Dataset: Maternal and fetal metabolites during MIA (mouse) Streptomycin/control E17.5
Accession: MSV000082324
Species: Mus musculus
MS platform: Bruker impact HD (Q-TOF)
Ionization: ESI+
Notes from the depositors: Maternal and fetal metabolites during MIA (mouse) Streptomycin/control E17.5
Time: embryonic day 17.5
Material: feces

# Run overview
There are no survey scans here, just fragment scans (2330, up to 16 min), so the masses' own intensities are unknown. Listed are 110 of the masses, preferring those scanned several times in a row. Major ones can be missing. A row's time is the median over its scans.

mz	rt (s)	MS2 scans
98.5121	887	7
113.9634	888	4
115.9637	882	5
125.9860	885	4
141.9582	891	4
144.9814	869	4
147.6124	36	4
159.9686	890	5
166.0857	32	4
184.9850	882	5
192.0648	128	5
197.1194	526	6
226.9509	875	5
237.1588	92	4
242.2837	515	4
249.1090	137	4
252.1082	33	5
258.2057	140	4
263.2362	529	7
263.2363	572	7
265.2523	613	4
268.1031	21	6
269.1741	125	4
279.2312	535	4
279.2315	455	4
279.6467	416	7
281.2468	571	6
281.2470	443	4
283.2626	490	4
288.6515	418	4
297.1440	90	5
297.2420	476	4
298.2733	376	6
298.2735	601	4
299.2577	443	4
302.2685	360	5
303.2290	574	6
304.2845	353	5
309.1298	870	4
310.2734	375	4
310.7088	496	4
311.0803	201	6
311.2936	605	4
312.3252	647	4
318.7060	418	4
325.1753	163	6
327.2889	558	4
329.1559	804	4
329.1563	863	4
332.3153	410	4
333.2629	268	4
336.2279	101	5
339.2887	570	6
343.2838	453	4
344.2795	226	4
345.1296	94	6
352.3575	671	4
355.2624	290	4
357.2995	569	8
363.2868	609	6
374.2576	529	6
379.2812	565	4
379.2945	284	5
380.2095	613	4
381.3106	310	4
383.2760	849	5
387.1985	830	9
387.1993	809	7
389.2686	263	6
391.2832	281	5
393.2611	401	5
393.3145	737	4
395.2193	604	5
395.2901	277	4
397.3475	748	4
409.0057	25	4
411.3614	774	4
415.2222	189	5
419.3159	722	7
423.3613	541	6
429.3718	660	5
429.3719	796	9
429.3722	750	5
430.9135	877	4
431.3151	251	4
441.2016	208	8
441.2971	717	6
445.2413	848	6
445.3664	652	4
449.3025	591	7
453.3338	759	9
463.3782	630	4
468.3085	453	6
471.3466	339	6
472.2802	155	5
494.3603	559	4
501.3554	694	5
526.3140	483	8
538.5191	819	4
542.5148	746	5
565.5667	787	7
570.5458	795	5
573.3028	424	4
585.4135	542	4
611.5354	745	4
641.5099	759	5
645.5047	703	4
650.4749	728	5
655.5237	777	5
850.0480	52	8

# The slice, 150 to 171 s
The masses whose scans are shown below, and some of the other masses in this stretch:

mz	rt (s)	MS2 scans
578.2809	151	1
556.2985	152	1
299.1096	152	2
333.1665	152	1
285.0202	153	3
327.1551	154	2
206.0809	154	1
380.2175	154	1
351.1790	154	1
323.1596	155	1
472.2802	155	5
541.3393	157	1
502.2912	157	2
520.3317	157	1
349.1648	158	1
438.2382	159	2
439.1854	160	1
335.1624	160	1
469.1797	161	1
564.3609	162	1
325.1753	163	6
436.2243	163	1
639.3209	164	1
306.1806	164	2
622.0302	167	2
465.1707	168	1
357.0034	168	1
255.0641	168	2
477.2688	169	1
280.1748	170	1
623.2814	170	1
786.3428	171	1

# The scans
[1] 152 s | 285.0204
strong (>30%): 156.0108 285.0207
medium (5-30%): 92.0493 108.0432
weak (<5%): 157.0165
[M+H]+ of C10H9ClN4O2S; best candidate, uncertain: Sulfachloropyridazine, Nc1ccc(S(=O)(=O)Nc2ccc(Cl)nn2)cc1. Class: Benzene and substituted derivatives.
Ranked candidates for C10H9ClN4O2S [M+H]+:
- 0.61 Sulfachloropyridazine, Nc1ccc(S(=O)(=O)Nc2ccc(Cl)nn2)cc1
- 0.04 Sulfaclozine, Nc1ccc(S(=O)(=O)Nc2cncc(Cl)n2)cc1
- 0.35 not listed
Peak assignments:
- 92.0493 C6H6N+
- 156.0108 C6H6NO2S+
- 285.0207 precursor

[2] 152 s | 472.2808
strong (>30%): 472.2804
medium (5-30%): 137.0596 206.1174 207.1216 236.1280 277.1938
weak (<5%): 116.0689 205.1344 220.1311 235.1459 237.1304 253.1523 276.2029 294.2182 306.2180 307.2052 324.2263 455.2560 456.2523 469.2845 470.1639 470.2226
Tentative composition C26H38N3O5+.
Ranked candidates for C26H37N3O5 [M+H]+:
- 0.07 COc1cc(CCC(=O)NCCCN(CCCCN)C(=O)CCc2ccc(O)cc2)ccc1O (in silico)
- 0.03 COc1cc(CCC(=O)NCCCCNCCCNC(=O)CCc2ccc(O)cc2)ccc1O (in silico)
- 0.90 not listed
Peak assignments:
- 137.0596 C8H9O2+
- 206.1174 C12H16NO2+
- 236.1280 C13H18NO3+
- 277.1938 C21H25+
- 307.2052 C22H27O+
- 324.2263 C17H30N3O3+
- 472.2804 precursor

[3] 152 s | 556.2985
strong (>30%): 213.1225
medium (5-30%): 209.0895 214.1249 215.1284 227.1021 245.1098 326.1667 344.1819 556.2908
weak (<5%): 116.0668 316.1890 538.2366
Likely formula C25H41N5O9 ([M+H]+, ion C25H42N5O9+).
Ranked candidates for C25H41N5O9 [M+H]+:
- 0.21 CC(=O)NC(C(=O)NC(C(=O)NC(C(=O)N1CCCC1C(=O)N1CCCC1C(=O)O)C(C)C)C(C)O)C(C)O (in silico)
- 0.79 not listed
Peak assignments:
- 213.1225 C10H17N2O3+
- 227.1021 C10H15N2O4+
- 316.1890 C19H26NO3+
- 326.1667 C10H24N5O7+
- 556.2908 precursor

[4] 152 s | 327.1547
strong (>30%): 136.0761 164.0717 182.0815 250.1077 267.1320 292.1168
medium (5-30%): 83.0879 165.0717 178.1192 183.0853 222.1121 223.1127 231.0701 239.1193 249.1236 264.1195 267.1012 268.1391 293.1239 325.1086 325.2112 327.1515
Ion formula C15H23N2O6+; adduct and structure open.
Peak assignments:
- 136.0761 C8H10NO+
- 182.0815 C9H12NO3+
- 222.1121 C12H16NO3+
- 249.1236 C13H17N2O3+
- 250.1077 C13H16NO4+
- 267.1320 C13H19N2O4+
- 292.1168 C15H18NO5+
- 293.1239 C15H19NO5+•
- 327.1515 precursor

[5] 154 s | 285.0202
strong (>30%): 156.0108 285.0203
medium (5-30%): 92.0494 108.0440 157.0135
[M+H]+ of C10H9ClN4O2S; best candidate, uncertain: Sulfachloropyridazine, Nc1ccc(S(=O)(=O)Nc2ccc(Cl)nn2)cc1.
Ranked candidates for C10H9ClN4O2S [M+H]+:
- 0.61 Sulfachloropyridazine, Nc1ccc(S(=O)(=O)Nc2ccc(Cl)nn2)cc1
- 0.04 Sulfaclozine, Nc1ccc(S(=O)(=O)Nc2cncc(Cl)n2)cc1
- 0.35 not listed
Peak assignments:
- 92.0494 C6H6N+
- 108.0440 C6H6NO+
- 156.0108 C6H6NO2S+
- 285.0203 precursor

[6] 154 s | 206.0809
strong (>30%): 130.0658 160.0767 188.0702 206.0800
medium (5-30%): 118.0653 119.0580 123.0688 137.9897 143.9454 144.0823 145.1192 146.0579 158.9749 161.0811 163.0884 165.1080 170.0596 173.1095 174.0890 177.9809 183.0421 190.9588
Ion formula C11H12NO3+; adduct and structure open.

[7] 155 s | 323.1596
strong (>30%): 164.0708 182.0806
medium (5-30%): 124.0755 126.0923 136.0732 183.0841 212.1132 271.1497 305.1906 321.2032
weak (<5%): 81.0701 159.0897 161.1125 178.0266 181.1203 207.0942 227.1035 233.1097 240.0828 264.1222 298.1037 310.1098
Tentative composition C16H23N2O5+. The call may need more than this one scan.
Peak assignments:
- 81.0701 C6H9+
- 124.0755 C7H10NO+
- 164.0708 C9H10NO2+
- 182.0806 C9H12NO3+
- 264.1222 C14H18NO4+

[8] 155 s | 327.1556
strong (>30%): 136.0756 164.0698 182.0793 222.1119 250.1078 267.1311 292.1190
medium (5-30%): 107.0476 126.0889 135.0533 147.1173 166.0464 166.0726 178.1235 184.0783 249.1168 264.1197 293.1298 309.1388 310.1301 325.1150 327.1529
Ion formula C15H23N2O6+; adduct and structure open. This scan alone may not settle the call.

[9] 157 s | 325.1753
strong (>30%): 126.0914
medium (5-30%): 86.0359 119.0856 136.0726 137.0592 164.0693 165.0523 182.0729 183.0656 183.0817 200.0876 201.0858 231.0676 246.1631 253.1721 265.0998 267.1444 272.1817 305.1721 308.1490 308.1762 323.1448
Neutral losses: NH3 to 308.1490. Candidate ion formulas, none certain: C16H25N2O5+ 0.92. Top candidate: [M+H]+ of C16H24N2O5. If C16H25N2O5+: assigned ions: 308.1490 C16H22NO5+, 201.0858 C8H13N2O4+, 183.0656 C9H11O4+, 164.0693 C9H10NO2+, 137.0592 C8H9O2+, 126.0914 C7H12NO+, 119.0856 C9H11+.

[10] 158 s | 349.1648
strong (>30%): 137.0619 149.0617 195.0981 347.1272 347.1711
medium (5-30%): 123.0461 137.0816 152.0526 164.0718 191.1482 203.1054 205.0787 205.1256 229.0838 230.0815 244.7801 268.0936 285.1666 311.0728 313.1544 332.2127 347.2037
Unassigned.

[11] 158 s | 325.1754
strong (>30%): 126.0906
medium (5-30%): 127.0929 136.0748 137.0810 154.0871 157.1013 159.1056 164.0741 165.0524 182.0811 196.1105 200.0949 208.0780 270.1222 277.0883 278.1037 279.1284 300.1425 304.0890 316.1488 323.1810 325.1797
Likely formula C16H24N2O5 ([M+H]+, ion C16H25N2O5+). This scan alone may not settle the call.
Peak assignments:
- 126.0906 C7H12NO+
- 136.0748 C8H10NO+
- 137.0810 C5H13O4+
- 157.1013 C12H13+
- 182.0811 C9H12NO3+

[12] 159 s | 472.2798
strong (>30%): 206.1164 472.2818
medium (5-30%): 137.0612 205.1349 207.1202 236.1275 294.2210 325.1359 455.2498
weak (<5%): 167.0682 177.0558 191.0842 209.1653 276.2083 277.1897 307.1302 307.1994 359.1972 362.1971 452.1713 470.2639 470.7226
Tentative composition C26H38N3O5+.
Peak assignments:
- 167.0682 C7H9N3O2+•
- 191.0842 C15H11+
- 206.1164 C12H16NO2+
- 209.1653 C12H21N2O+
- 236.1275 C13H18NO3+
- 276.2083 C18H28O2+•
- 277.1897 C16H25N2O2+
- 294.2210 C21H28N+
- 307.1994 C17H27N2O3+
- 359.1972 C20H27N2O4+
- 472.2818 precursor

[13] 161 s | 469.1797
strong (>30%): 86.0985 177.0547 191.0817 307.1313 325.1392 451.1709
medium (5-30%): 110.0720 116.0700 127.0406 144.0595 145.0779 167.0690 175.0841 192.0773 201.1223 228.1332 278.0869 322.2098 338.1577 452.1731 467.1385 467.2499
Fragments with one fitting formula: 116.0700 C5H10NO2+. Candidate ion formulas, none certain: C21H29N2O10+ 0.32.

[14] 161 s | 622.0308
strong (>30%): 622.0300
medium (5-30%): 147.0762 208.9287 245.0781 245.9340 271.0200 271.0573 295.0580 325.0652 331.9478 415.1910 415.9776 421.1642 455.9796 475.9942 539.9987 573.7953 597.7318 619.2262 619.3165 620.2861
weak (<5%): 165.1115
Fragments with one fitting formula: 147.0762 C5H11N2O3+.

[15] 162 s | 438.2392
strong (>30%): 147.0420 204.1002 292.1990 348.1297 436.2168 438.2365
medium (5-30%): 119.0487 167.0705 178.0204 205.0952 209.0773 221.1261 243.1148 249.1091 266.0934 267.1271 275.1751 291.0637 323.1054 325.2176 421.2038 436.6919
[M+H]+ of C25H31N3O4; best candidate, uncertain: Dicoumaroyl Spermidine, O=C(C=Cc1ccc(O)cc1)NCCCCNCCCNC(=O)C=Cc1ccc(O)cc1.

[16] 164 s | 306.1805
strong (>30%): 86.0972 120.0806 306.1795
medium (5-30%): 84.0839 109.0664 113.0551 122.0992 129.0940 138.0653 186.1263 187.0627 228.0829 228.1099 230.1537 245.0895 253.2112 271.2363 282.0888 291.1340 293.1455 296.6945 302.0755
Tentative composition C16H24N3O3+.

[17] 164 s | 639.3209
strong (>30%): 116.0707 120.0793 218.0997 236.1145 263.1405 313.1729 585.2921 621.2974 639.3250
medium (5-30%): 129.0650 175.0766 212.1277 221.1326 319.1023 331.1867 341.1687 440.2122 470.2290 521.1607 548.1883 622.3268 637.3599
Fragments with one fitting formula: 129.0650 C5H9N2O2+, 116.0707 C5H10NO2+.

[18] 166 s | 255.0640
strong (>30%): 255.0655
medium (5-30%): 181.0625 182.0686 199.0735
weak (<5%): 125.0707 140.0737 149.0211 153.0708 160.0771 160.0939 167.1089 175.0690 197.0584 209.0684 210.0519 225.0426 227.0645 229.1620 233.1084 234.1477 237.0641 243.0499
Neutral losses: C2H2O3 to 181.0625. Fragments with one fitting formula: 125.0707 C6H9N2O+.

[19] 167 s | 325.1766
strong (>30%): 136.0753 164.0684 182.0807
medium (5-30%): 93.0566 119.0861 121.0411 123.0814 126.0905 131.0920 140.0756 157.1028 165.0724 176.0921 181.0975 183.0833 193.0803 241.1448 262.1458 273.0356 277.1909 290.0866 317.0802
Likely formula C16H24N2O5 ([M+H]+, ion C16H25N2O5+). This scan alone may not settle the call.
Peak assignments:
- 119.0861 C9H11+
- 126.0905 C7H12NO+
- 136.0753 C8H10NO+
- 176.0921 C7H14NO4+
- 181.0975 C9H13N2O2+
- 182.0807 C9H12NO3+

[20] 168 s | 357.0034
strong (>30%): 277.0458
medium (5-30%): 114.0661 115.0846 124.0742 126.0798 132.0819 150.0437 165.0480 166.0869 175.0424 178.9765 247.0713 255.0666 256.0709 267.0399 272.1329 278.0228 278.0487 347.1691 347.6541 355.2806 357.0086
Tentative composition C15H10NaO7S+.
Ranked candidates for C15H10O7S [M+Na]+:
- 0.14 Daidzein 4'-sulfate, O=c1c(-c2ccc(OS(=O)(=O)O)cc2)coc2cc(O)ccc12
- 0.07 [3-(4-hydroxyphenyl)-4-oxochromen-7-yl] hydrogen sulfate, O=c1c(-c2ccc(O)cc2)coc2cc(OS(=O)(=O)O)ccc12
- 0.79 not listed
Peak assignments:
- 178.9765 C6H4NaO3S+
- 277.0458 C15H10NaO4+
- 278.0228 C13H10O5S+•

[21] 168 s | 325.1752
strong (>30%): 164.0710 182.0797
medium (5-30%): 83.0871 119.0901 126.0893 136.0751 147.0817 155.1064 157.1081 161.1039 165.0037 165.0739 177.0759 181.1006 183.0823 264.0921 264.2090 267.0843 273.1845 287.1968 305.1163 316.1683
Likely formula C16H24N2O5 ([M+H]+, ion C16H25N2O5+). This scan alone may not settle the call.
Peak assignments:
- 136.0751 C8H10NO+
- 155.1064 C9H15O2+
- 164.0710 C9H10NO2+
- 177.0759 C7H13O5+
- 181.1006 C14H13+
- 182.0797 C9H12NO3+

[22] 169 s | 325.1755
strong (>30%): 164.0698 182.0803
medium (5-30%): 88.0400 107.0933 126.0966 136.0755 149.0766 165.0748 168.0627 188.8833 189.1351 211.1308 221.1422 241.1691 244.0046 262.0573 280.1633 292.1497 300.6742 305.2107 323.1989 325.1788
Likely formula C16H24N2O5 ([M+H]+, ion C16H25N2O5+).
Peak assignments:
- 88.0400 C3H6NO2+
- 136.0755 C8H10NO+
- 164.0698 C9H10NO2+
- 182.0803 C9H12NO3+

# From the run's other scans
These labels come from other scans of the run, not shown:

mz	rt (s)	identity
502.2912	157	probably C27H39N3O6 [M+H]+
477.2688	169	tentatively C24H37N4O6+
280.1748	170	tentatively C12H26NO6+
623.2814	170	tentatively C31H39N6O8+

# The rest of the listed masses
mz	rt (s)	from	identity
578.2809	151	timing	probably [M+Na]+ of the molecule that gives 556.2985 (C25H41N5O9)
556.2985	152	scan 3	probably C25H41N5O9 [M+H]+
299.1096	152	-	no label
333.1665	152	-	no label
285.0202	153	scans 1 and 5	tentatively Sulfachloropyridazine, C10H9ClN4O2S [M+H]+, often an added standard
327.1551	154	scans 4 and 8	C15H23N2O6+
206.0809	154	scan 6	probably C11H12NO3+
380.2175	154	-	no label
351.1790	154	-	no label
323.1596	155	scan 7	tentatively C16H23N2O5+
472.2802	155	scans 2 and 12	tentatively C26H38N3O5+
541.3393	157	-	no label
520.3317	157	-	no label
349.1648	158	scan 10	no label
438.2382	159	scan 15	tentatively Dicoumaroyl Spermidine, C25H31N3O4 [M+H]+
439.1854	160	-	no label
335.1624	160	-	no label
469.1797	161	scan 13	no label
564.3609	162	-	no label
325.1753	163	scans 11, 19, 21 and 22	probably C16H24N2O5 [M+H]+
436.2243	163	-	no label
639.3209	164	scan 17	no label
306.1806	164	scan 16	tentatively C16H24N3O3+
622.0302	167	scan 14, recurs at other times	no label (perhaps background, or a peak's tail)
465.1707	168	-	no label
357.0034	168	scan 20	tentatively C15H10NaO7S+
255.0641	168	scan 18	no label
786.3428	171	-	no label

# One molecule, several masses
- At 152 s, 2 masses probably come from one molecule, C25H41N5O9: 556.2985 [M+H]+ and 578.2809 [M+Na]+.